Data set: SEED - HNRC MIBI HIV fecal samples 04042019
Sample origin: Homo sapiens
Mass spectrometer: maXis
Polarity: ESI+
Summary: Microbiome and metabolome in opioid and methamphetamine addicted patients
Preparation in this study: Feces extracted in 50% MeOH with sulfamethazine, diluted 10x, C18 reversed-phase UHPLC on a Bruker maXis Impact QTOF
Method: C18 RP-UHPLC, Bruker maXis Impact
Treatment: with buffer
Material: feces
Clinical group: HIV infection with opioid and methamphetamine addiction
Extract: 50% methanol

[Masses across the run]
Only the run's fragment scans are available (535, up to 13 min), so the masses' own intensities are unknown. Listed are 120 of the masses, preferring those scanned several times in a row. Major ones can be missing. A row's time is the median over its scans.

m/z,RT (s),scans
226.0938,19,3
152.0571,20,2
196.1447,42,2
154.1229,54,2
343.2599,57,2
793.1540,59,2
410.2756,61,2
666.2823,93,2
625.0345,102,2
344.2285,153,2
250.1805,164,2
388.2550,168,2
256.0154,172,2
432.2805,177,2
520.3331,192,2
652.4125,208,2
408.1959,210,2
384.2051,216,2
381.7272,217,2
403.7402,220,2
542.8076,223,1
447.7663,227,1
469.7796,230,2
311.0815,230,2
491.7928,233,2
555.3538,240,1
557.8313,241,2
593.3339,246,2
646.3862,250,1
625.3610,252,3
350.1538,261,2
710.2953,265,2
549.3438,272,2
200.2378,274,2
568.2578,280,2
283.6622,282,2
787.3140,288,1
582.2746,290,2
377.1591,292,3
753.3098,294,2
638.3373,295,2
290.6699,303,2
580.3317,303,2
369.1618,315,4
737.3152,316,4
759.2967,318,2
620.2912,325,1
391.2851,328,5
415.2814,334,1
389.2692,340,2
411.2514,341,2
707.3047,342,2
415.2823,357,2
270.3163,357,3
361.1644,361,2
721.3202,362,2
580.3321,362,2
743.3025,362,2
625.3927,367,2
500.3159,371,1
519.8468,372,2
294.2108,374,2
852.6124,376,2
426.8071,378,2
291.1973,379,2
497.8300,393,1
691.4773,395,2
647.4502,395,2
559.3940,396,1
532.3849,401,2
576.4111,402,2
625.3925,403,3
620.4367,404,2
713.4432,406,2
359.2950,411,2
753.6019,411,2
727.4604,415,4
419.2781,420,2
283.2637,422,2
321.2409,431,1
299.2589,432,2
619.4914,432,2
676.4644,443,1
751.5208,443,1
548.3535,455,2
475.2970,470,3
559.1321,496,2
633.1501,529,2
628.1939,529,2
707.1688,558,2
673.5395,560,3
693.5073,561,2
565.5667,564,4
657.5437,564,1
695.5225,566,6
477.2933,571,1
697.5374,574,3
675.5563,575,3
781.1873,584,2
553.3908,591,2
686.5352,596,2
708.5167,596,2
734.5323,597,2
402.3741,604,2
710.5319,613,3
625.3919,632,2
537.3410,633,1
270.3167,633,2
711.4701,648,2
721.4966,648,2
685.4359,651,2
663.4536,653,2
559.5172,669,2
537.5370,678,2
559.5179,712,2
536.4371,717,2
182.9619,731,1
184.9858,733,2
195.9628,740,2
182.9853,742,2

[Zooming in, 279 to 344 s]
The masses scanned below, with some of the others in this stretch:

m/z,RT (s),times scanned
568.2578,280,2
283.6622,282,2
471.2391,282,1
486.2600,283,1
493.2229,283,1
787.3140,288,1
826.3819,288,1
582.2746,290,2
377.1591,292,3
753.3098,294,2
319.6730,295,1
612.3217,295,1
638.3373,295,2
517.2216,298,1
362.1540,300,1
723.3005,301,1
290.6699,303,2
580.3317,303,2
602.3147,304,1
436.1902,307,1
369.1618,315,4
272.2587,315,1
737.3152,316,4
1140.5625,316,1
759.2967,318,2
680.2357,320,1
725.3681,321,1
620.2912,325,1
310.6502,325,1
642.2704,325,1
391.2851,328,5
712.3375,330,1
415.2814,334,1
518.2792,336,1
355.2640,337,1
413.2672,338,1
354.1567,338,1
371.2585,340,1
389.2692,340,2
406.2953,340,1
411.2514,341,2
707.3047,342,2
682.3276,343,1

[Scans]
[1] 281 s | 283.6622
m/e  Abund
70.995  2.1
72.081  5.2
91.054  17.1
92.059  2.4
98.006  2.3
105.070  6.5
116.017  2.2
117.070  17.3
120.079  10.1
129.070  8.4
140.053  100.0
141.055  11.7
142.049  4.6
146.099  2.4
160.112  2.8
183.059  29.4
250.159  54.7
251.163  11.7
Small ions: 72.081 C4H10N+.

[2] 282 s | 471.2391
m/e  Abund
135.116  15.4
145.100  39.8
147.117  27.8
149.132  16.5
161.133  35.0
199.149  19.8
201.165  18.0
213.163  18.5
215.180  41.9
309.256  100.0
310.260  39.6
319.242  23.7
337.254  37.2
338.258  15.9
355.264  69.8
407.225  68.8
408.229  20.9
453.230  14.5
Small ions: 161.133 C12H17+, 149.132 C11H17+, 147.117 C11H15+.

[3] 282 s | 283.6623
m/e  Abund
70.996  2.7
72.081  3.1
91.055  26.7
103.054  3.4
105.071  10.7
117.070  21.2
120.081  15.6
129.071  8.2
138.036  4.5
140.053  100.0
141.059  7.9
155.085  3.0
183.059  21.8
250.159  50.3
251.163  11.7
Unknown.

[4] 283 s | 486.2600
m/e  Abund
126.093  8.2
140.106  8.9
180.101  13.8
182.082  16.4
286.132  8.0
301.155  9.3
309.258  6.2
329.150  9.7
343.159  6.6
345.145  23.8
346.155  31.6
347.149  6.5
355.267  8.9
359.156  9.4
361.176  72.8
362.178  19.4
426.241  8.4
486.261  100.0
C26H36N3O6+; most likely C26H35N3O6 as [M+H]+. No structure assigned.
Peak assignments:
- 126.093 C7H12NO+
- 182.082 C9H12NO3+
- 286.132 C16H18N2O3+•
- 301.155 C17H21N2O3+ (loss of C9H15NO3)
- 309.258 C23H33+ (loss of C3H3N3O6)
- 329.150 C18H21N2O4+ (loss of C8H15NO2)
- 345.145 C18H21N2O5+ (loss of C8H15NO)
- 361.176 C19H25N2O5+ (loss of C7H11NO)
- 486.261 C26H36N3O6+ (precursor)

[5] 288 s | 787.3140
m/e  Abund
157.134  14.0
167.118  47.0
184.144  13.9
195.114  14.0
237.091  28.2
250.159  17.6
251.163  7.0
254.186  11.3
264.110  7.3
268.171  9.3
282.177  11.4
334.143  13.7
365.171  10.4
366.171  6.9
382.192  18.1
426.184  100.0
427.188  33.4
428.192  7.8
Small ions: 167.118 C9H15N2O+, 157.134 C8H17N2O+.

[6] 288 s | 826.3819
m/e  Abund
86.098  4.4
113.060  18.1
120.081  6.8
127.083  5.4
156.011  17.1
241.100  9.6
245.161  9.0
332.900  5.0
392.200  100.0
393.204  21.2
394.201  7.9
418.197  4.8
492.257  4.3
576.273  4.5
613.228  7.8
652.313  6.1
Small ions: 120.081 C8H10N+, 113.060 C6H9O2+.

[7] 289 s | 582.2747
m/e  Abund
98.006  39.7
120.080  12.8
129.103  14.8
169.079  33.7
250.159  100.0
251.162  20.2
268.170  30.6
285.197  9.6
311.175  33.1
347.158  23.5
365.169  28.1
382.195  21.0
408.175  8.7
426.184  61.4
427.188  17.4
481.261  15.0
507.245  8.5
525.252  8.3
[M+H]+ of C30H39N5O5S; best candidate, uncertain: CNC(=O)NC(C(=O)NC(Cc1ccccc1)CC(O)C(Cc1ccccc1)NC(=O)OCc1cncs1)C(C)C. Likely class: Carboxylic acids and derivatives.
Structure candidates for C30H39N5O5S [M+H]+, most likely first:
- CNC(=O)NC(C(=O)NC(Cc1ccccc1)CC(O)C(Cc1ccccc1)NC(=O)OCc1cncs1)C(C)C, p=65%
- something else, p=35%
Peak assignments:
- 98.006 C4H4NS+
- 120.080 C8H10N+
- 129.103 C6H13N2O+
- 169.079 C8H13N2S+
- 285.197 C18H25N2O+
- 347.158 C22H23N2S+
- 365.169 C22H25N2OS+
- 382.195 C22H28N3OS+
- 408.175 C23H26N3O2S+ (loss of C7H14N2O3)
- 426.184 C23H28N3O3S+ (loss of C7H12N2O2)
- 481.261 C30H33N4O2+
- 525.252 C28H37N4O4S+ (loss of C2H3NO)

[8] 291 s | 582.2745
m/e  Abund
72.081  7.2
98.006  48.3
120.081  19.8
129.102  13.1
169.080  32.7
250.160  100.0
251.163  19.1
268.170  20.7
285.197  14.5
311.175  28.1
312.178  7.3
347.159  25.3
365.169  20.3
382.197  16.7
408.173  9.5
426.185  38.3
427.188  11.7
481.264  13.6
[M+H]+ of C30H39N5O5S; best candidate, uncertain: CNC(=O)NC(C(=O)NC(Cc1ccccc1)CC(O)C(Cc1ccccc1)NC(=O)OCc1cncs1)C(C)C. Likely class: Carboxylic acids and derivatives.
Structure candidates for C30H39N5O5S [M+H]+, most likely first:
- CNC(=O)NC(C(=O)NC(Cc1ccccc1)CC(O)C(Cc1ccccc1)NC(=O)OCc1cncs1)C(C)C, p=65%
- something else, p=35%
Peak assignments:
- 72.081 C4H10N+
- 98.006 C4H4NS+
- 120.081 C8H10N+
- 129.102 C6H13N2O+
- 169.080 C8H13N2S+
- 285.197 C18H25N2O+
- 347.159 C22H23N2S+
- 365.169 C22H25N2OS+
- 426.185 C23H28N3O3S+ (loss of C7H12N2O2)
- 481.264 C27H37N4O2S+ (loss of C3H3NO3)

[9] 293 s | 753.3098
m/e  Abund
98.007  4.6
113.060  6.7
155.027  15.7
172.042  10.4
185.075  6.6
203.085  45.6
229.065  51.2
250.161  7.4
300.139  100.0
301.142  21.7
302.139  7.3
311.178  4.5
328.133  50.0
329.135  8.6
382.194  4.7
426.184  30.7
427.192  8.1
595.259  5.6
[M+H]+ of C37H48N6O7S2; best candidate, uncertain: CC(C)C(NC(=O)N(C)Cc1csc(C(C)(O)CO)n1)C(=O)NC(Cc1ccccc1)CC(O)C(Cc1ccccc1)NC(=O)OCc1cncs1. Likely class: Carboxylic acids and derivatives.
Structure candidates for C37H48N6O7S2 [M+H]+, most likely first:
- CC(C)C(NC(=O)N(C)Cc1csc(C(C)(O)CO)n1)C(=O)NC(Cc1ccccc1)CC(O)C(Cc1ccccc1)NC(=O)OCc1cncs1, p=63%
- CC(C)C(NC(=O)N(C)Cc1csc(C(C)(C)OO)n1)C(=O)NC(Cc1ccccc1)CC(O)C(Cc1ccccc1)NC(=O)OCc1cncs1, p=8%
- something else, p=29%
Peak assignments:
- 98.007 C4H4NS+
- 113.060 C6H9O2+
- 155.027 C6H7N2OS+
- 172.042 C7H10NO2S+
- 185.075 C8H13N2OS+
- 382.194 C14H32N5O3S2+

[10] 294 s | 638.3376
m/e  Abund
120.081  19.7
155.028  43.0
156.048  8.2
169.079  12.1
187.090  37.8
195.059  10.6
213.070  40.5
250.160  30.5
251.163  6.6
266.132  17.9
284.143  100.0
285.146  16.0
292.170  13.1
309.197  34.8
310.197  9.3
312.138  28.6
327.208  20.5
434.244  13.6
C34H48N5O5S+; most likely C34H47N5O5S as [M+H]+. No structure assigned. Likely class: Carboxylic acids and derivatives.
Structure candidates for C34H47N5O5S [M+H]+, most likely first:
- CC(=O)NC(Cc1ccccc1)C(O)CC(Cc1ccccc1)NC(=O)C(NC(=O)N(C)Cc1csc(C(C)(C)O)n1)C(C)C (in silico), p=12%
- CC(=O)NC(Cc1ccccc1)CC(O)C(Cc1ccccc1)NC(=O)C(NC(=O)N(C)Cc1csc(C(C)(C)O)n1)C(C)C (in silico), p=4%
- something else, p=84%
Peak assignments:
- 120.081 C8H10N+
- 155.028 C6H7N2OS+
- 156.048 C7H10NOS+
- 169.079 C8H13N2S+
- 187.090 C8H15N2OS+
- 195.059 C9H11N2OS+
- 266.132 C13H20N3OS+

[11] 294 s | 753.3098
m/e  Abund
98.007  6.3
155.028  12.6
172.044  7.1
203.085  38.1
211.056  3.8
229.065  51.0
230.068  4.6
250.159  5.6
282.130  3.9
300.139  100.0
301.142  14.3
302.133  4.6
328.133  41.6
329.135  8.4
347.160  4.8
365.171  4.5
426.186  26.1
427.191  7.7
[M+H]+ of C37H48N6O7S2; best candidate, uncertain: CC(C)C(NC(=O)N(C)Cc1csc(C(C)(O)CO)n1)C(=O)NC(Cc1ccccc1)CC(O)C(Cc1ccccc1)NC(=O)OCc1cncs1. Likely class: Carboxylic acids and derivatives.
Structure candidates for C37H48N6O7S2 [M+H]+, most likely first:
- CC(C)C(NC(=O)N(C)Cc1csc(C(C)(O)CO)n1)C(=O)NC(Cc1ccccc1)CC(O)C(Cc1ccccc1)NC(=O)OCc1cncs1, p=63%
- CC(C)C(NC(=O)N(C)Cc1csc(C(C)(C)OO)n1)C(=O)NC(Cc1ccccc1)CC(O)C(Cc1ccccc1)NC(=O)OCc1cncs1, p=8%
- something else, p=29%
Peak assignments:
- 98.007 C4H4NS+
- 155.028 C6H7N2OS+
- 172.044 C7H10NO2S+

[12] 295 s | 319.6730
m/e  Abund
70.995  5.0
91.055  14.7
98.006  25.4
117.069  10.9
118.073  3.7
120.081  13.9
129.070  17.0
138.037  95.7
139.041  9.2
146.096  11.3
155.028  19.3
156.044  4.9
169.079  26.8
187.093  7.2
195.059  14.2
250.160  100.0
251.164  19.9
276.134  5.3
Small ions: 91.055 C7H7+.

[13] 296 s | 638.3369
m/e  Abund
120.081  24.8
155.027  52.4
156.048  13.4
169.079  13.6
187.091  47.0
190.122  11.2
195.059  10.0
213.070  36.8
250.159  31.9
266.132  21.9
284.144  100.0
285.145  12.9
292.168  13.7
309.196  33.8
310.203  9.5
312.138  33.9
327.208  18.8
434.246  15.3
C34H48N5O5S+; most likely C34H47N5O5S as [M+H]+. No structure assigned. Likely class: Carboxylic acids and derivatives.
Structure candidates for C34H47N5O5S [M+H]+, most likely first:
- CC(=O)NC(Cc1ccccc1)C(O)CC(Cc1ccccc1)NC(=O)C(NC(=O)N(C)Cc1csc(C(C)(C)O)n1)C(C)C (in silico), p=12%
- CC(=O)NC(Cc1ccccc1)CC(O)C(Cc1ccccc1)NC(=O)C(NC(=O)N(C)Cc1csc(C(C)(C)O)n1)C(C)C (in silico), p=4%
- something else, p=84%
Peak assignments:
- 120.081 C8H10N+
- 155.027 C6H7N2OS+
- 156.048 C7H10NOS+
- 169.079 C8H13N2S+
- 187.091 C8H15N2OS+
- 190.122 C12H16NO+
- 195.059 C9H11N2OS+
- 266.132 C13H20N3OS+

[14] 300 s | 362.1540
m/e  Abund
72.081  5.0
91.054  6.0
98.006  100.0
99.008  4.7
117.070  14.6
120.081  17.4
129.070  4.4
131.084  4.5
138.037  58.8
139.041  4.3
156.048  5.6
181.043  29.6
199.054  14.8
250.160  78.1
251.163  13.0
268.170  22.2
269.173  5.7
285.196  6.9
Candidate ion formulas, none certain: C18H24N3O3S+, score 0.60. If right, neutral C18H23N3O3S, [M+H]+. Under C18H24N3O3S+: fragments: 268.170 C18H22NO+, 181.043 C8H9N2OS+, 156.048 C7H10NOS+, 138.037 C7H8NS+, 129.070 C10H9+, 120.081 C8H10N+, 117.070 C9H9+, 98.006 C4H4NS+, 91.054 C7H7+, 72.081 C4H10N+.

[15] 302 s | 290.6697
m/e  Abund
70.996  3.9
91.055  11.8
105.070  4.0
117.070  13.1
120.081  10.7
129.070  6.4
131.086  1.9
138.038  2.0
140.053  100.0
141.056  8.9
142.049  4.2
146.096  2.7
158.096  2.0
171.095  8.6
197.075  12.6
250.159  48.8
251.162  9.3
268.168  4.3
No annotation.

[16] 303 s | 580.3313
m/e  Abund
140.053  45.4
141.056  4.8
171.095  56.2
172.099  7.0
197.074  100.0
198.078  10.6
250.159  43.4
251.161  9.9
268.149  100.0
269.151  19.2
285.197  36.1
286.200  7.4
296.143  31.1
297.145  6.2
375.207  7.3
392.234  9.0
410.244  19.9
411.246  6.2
Tentatively CC(C)c1nc(CN(C)C(=O)NC(C(=O)NC(Cc2ccccc2)CC(O)C(N)Cc2ccccc2)C(C)C)cs1 or a related isomer (C32H45N5O3S, [M+H]+). Likely class: Carboxylic acids and derivatives.
Structure candidates for C32H45N5O3S [M+H]+, most likely first:
- CC(C)c1nc(CN(C)C(=O)NC(C(=O)NC(Cc2ccccc2)CC(O)C(N)Cc2ccccc2)C(C)C)cs1, p=48%
- something else, p=52%
Peak assignments:
- 140.053 C7H10NS+
- 171.095 C8H15N2S+
- 197.074 C9H13N2OS+
- 268.149 C13H22N3OS+
- 285.197 C18H25N2O+
- 375.207 C24H27N2O2+
- 392.234 C24H30N3O2+ (loss of C8H16N2OS)
- 410.244 C24H32N3O3+ (loss of C8H14N2S)

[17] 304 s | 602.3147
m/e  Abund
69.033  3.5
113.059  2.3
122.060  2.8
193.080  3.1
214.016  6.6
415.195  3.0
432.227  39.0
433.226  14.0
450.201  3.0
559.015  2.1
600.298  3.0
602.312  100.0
Comes out with scan 16, and together they fit one molecule, C32H45N5O3S, as [M+H]+ there and [M+Na]+ here. [M+Na]+ of C32H45N5O3S; best candidate, uncertain: CC(C)c1nc(CN(C)C(=O)NC(C(=O)NC(Cc2ccccc2)CC(O)C(N)Cc2ccccc2)C(C)C)cs1. Likely class: Carboxylic acids and derivatives.
Structure candidates for C32H45N5O3S [M+Na]+, most likely first:
- CC(C)c1nc(CN(C)C(=O)NC(C(=O)NC(Cc2ccccc2)CC(O)C(N)Cc2ccccc2)C(C)C)cs1, p=64%
- CC(C)c1nc(CN(C)C(=O)NC(C(=O)NC(Cc2ccccc2)C(O)CC(N)Cc2ccccc2)C(C)C)cs1, p=3%
- something else, p=33%
Peak assignments:
- 69.033 C4H5O+
- 122.060 C7H8NO+
- 193.080 C10H13N2S+
- 214.016 C7H5N5NaS+
- 432.227 C24H31N3NaO3+ (loss of C8H14N2S)
- 450.201 C29H28N3S+
- 602.312 C32H45N5NaO3S+ (precursor)

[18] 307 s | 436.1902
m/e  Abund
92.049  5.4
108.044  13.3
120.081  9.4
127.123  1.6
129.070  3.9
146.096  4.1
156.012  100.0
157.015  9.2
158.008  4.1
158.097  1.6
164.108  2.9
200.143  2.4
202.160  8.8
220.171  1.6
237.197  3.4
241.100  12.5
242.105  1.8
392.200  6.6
Likely CC(C)CN(CC(O)C(Cc1ccccc1)NC(=O)O)S(=O)(=O)c1ccc(N)cc1 (C21H29N3O5S, [M+H]+). Likely class: Benzene and substituted derivatives.
Structure candidates for C21H29N3O5S [M+H]+, most likely first:
- CC(C)CN(CC(O)C(Cc1ccccc1)NC(=O)O)S(=O)(=O)c1ccc(N)cc1, p=74%
- something else, p=26%
Peak assignments:
- 92.049 C6H6N+ (*c1ccc(N)cc1)
- 108.044 C6H6NO+
- 120.081 C8H10N+
- 146.096 C10H12N+
- 156.012 C6H6NO2S+ (*S(=O)(=O)c1ccc(N)cc1)
- 202.160 C14H20N+
- 241.100 C11H17N2O2S+ (*CN(CC(C)C)S(=O)(=O)c1ccc(N)cc1)
- 392.200 C20H30N3O3S+ (loss of CO2)

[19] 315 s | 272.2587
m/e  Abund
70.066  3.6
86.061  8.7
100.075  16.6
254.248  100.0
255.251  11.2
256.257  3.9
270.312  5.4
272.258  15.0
Tentative composition C16H34NO2+. A better scan would help confirm this.
Peak assignments:
- 86.061 C4H8NO+ (loss of C12H26O)
- 100.075 C5H10NO+ (loss of C11H24O)
- 254.248 C16H32NO+ (loss of H2O)
- 272.258 C16H34NO2+ (precursor)

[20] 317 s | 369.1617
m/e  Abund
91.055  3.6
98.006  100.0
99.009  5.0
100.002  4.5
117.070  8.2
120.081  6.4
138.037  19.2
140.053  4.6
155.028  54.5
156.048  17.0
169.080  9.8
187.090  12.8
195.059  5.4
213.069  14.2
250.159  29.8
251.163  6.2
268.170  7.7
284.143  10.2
Small ions: 120.081 C8H10N+, 117.070 C9H9+.

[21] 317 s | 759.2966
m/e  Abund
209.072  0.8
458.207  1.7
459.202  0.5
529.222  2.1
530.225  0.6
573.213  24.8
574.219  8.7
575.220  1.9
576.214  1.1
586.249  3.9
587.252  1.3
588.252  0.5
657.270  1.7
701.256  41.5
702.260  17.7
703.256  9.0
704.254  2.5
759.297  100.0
[M+Na]+ of C37H48N6O6S2; best candidate, uncertain: Hydroxy Ritonavir, CC(C)C(NC(=O)N(C)Cc1csc(C(C)(C)O)n1)C(=O)NC(Cc1ccccc1)CC(O)C(Cc1ccccc1)NC(=O)OCc1cncs1. Likely class: Carboxylic acids and derivatives.
Structure candidates for C37H48N6O6S2 [M+Na]+, most likely first:
- Hydroxy Ritonavir, CC(C)C(NC(=O)N(C)Cc1csc(C(C)(C)O)n1)C(=O)NC(Cc1ccccc1)CC(O)C(Cc1ccccc1)NC(=O)OCc1cncs1, p=57%
- something else, p=43%
Peak assignments:
- 704.254 C34H43N5NaO6S2+ (loss of C3H5N)
- 759.297 C37H48N6NaO6S2+ (precursor)

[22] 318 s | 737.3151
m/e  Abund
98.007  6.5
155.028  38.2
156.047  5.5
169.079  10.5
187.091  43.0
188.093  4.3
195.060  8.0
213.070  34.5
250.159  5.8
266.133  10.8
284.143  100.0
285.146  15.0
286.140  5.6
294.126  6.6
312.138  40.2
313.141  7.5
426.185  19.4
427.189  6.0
Elutes with scan 21, and together they fit one molecule, C37H48N6O6S2, as [M+Na]+ there and [M+H]+ here. [M+H]+ of C37H48N6O6S2; best candidate, uncertain: Hydroxy Ritonavir, CC(C)C(NC(=O)N(C)Cc1csc(C(C)(C)O)n1)C(=O)NC(Cc1ccccc1)CC(O)C(Cc1ccccc1)NC(=O)OCc1cncs1. Likely class: Carboxylic acids and derivatives.
Structure candidates for C37H48N6O6S2 [M+H]+, most likely first:
- Hydroxy Ritonavir, CC(C)C(NC(=O)N(C)Cc1csc(C(C)(C)O)n1)C(=O)NC(Cc1ccccc1)CC(O)C(Cc1ccccc1)NC(=O)OCc1cncs1, p=67%
- something else, p=33%
Peak assignments:
- 98.007 C4H4NS+
- 155.028 C6H7N2OS+
- 156.047 C7H10NOS+
- 187.091 C8H15N2OS+
- 195.060 C9H11N2OS+
- 266.133 C13H20N3OS+

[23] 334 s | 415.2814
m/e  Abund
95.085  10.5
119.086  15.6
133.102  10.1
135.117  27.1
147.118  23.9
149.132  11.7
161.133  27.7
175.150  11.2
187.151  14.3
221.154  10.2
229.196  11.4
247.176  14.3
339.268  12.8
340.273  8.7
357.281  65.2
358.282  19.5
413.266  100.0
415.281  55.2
Ion formula C24H40NaO4+; adduct and structure open.

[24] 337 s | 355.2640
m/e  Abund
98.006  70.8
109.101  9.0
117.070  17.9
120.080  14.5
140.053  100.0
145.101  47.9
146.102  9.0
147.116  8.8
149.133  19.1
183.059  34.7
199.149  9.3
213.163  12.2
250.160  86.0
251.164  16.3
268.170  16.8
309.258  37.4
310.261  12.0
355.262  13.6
Neutral losses: CH2O2 to 309.258. Small ions: 149.133 C11H17+, 145.101 C11H13+, 120.080 C8H10N+, 117.070 C9H9+, 109.101 C8H13+.

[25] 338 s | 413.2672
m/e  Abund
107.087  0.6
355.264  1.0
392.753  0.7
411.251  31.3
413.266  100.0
Ion formula C24H38NaO4+; adduct and structure open.

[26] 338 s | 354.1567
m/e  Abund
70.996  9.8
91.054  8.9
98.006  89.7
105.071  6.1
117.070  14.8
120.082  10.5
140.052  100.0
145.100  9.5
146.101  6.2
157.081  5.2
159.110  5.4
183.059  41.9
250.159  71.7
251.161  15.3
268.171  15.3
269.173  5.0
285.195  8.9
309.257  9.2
Small ions: 120.082 C8H10N+, 117.070 C9H9+, 91.054 C7H7+.

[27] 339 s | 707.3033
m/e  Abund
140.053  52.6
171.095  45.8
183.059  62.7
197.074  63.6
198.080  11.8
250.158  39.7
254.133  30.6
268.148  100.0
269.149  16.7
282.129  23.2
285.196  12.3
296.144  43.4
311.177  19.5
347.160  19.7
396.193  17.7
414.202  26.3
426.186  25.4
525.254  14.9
C36H47N6O5S2+; most likely C36H46N6O5S2 as [M+H]+. No structure assigned. Likely class: Carboxylic acids and derivatives.
Structure candidates for C36H46N6O5S2 [M+H]+, most likely first:
- CC(C)c1nc(CNC(=O)NC(C(=O)NC(Cc2ccccc2)CC(O)C(Cc2ccccc2)NC(=O)OCc2cncs2)C(C)C)cs1, p=26%
- CC(C)c1nc(CN(C)C(=O)NC(C(=O)NC(Cc2ccccc2)CC(O)C(Cc2ccccc2)NC(=O)Oc2cncs2)C(C)C)cs1 (in silico), p=4%
- CC(C)c1nc(CNC(=O)NC(C(=O)NC(Cc2ccccc2)C(O)CC(Cc2ccccc2)NC(=O)OCc2cncs2)C(C)C)cs1 (in silico), p=3%
- something else, p=67%
Peak assignments:
- 140.053 C7H10NS+
- 171.095 C8H15N2S+
- 183.059 C8H11N2OS+
- 197.074 C9H13N2OS+
- 250.158 C10H24N3O2S+
- 268.148 C13H22N3OS+
- 269.149 C11H19N5O3+•
- 285.196 C18H25N2O+
- 396.193 C22H26N3O4+
- 525.254 C28H37N4O4S+ (loss of C8H10N2OS)

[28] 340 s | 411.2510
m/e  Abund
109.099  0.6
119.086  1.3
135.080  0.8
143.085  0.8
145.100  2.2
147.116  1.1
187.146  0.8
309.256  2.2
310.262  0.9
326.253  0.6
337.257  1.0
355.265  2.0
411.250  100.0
Tentative composition C24H36NaO4+.
Peak assignments:
- 119.086 C9H11+
- 135.080 C9H11O+
- 143.085 C11H11+
- 147.116 C11H15+
- 411.250 C24H36NaO4+ (precursor)

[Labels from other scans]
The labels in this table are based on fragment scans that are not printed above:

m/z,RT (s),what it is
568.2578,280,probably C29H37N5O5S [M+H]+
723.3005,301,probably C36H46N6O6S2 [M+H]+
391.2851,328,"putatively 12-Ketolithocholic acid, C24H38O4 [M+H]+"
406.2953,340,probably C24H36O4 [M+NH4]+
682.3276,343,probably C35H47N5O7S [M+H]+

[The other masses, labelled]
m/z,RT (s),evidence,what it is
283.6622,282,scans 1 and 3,unknown
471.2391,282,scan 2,unknown
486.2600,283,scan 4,probably C26H35N3O6 [M+H]+
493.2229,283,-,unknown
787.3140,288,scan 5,unknown
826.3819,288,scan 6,unknown
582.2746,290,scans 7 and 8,"tentatively CNC(=O)NC(C(=O)NC(Cc1ccccc1)CC(O)C(Cc1ccccc1)NC(=O)OCc1cncs1)C(C)C, C30H39N5O5S [M+H]+"
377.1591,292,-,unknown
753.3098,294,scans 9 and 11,"tentatively CC(C)C(NC(=O)N(C)Cc1csc(C(C)(O)CO)n1)C(=O)NC(Cc1ccccc1)CC(O)C(Cc1ccccc1)NC(=O)OCc1cncs1, C37H48N6O7S2 [M+H]+"
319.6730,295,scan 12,unknown
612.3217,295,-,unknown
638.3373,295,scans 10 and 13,probably C34H47N5O5S [M+H]+
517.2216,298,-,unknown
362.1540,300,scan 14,unknown
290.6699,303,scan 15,unknown
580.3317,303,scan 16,"tentatively CC(C)c1nc(CN(C)C(=O)NC(C(=O)NC(Cc2ccccc2)CC(O)C(N)Cc2ccccc2)C(C)C)cs1 or an isomer, C32H45N5O3S [M+H]+"
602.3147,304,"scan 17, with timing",probably [M+Na]+ of the molecule that gives 580.3317 (C32H45N5O3S)
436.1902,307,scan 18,"likely CC(C)CN(CC(O)C(Cc1ccccc1)NC(=O)O)S(=O)(=O)c1ccc(N)cc1, C21H29N3O5S [M+H]+"
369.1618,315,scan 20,unknown
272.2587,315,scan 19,tentatively C16H34NO2+
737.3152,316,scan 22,"tentatively Hydroxy Ritonavir, C37H48N6O6S2 [M+H]+"
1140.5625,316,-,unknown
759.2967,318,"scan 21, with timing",probably [M+Na]+ of the molecule that gives 737.3152 (tentatively Hydroxy Ritonavir)
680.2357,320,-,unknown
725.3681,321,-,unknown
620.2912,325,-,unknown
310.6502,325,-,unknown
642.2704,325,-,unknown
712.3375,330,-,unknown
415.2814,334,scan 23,probably C24H40NaO4+
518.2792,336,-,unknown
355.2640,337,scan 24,unknown
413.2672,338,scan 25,probably C24H38NaO4+
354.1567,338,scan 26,unknown
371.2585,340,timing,probably [M+H-H2O]+ of the molecule that gives 406.2953 (C24H36O4)
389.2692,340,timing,probably [M+H]+ of the molecule that gives 406.2953 (C24H36O4)
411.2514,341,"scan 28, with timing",probably [M+Na]+ of the molecule that gives 406.2953 (C24H36O4)
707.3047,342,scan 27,probably C36H46N6O5S2 [M+H]+

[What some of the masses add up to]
- At 303 s, 2 masses probably come from one molecule, tentatively CC(C)c1nc(CN(C)C(=O)NC(C(=O)NC(Cc2ccccc2)CC(O)C(N)Cc2ccccc2)C(C)C)cs1 or an isomer (C32H45N5O3S): 580.3317 [M+H]+ and 602.3147 [M+Na]+.
- At 316 s, 2 masses probably come from one molecule, tentatively Hydroxy Ritonavir (C37H48N6O6S2): 737.3152 [M+H]+ and 759.2967 [M+Na]+.
- At 340 s, 4 masses probably come from one molecule, C24H36O4: 406.2953 [M+NH4]+, 389.2692 [M+H]+, 411.2514 [M+Na]+ and 371.2585 [M+H-H2O]+.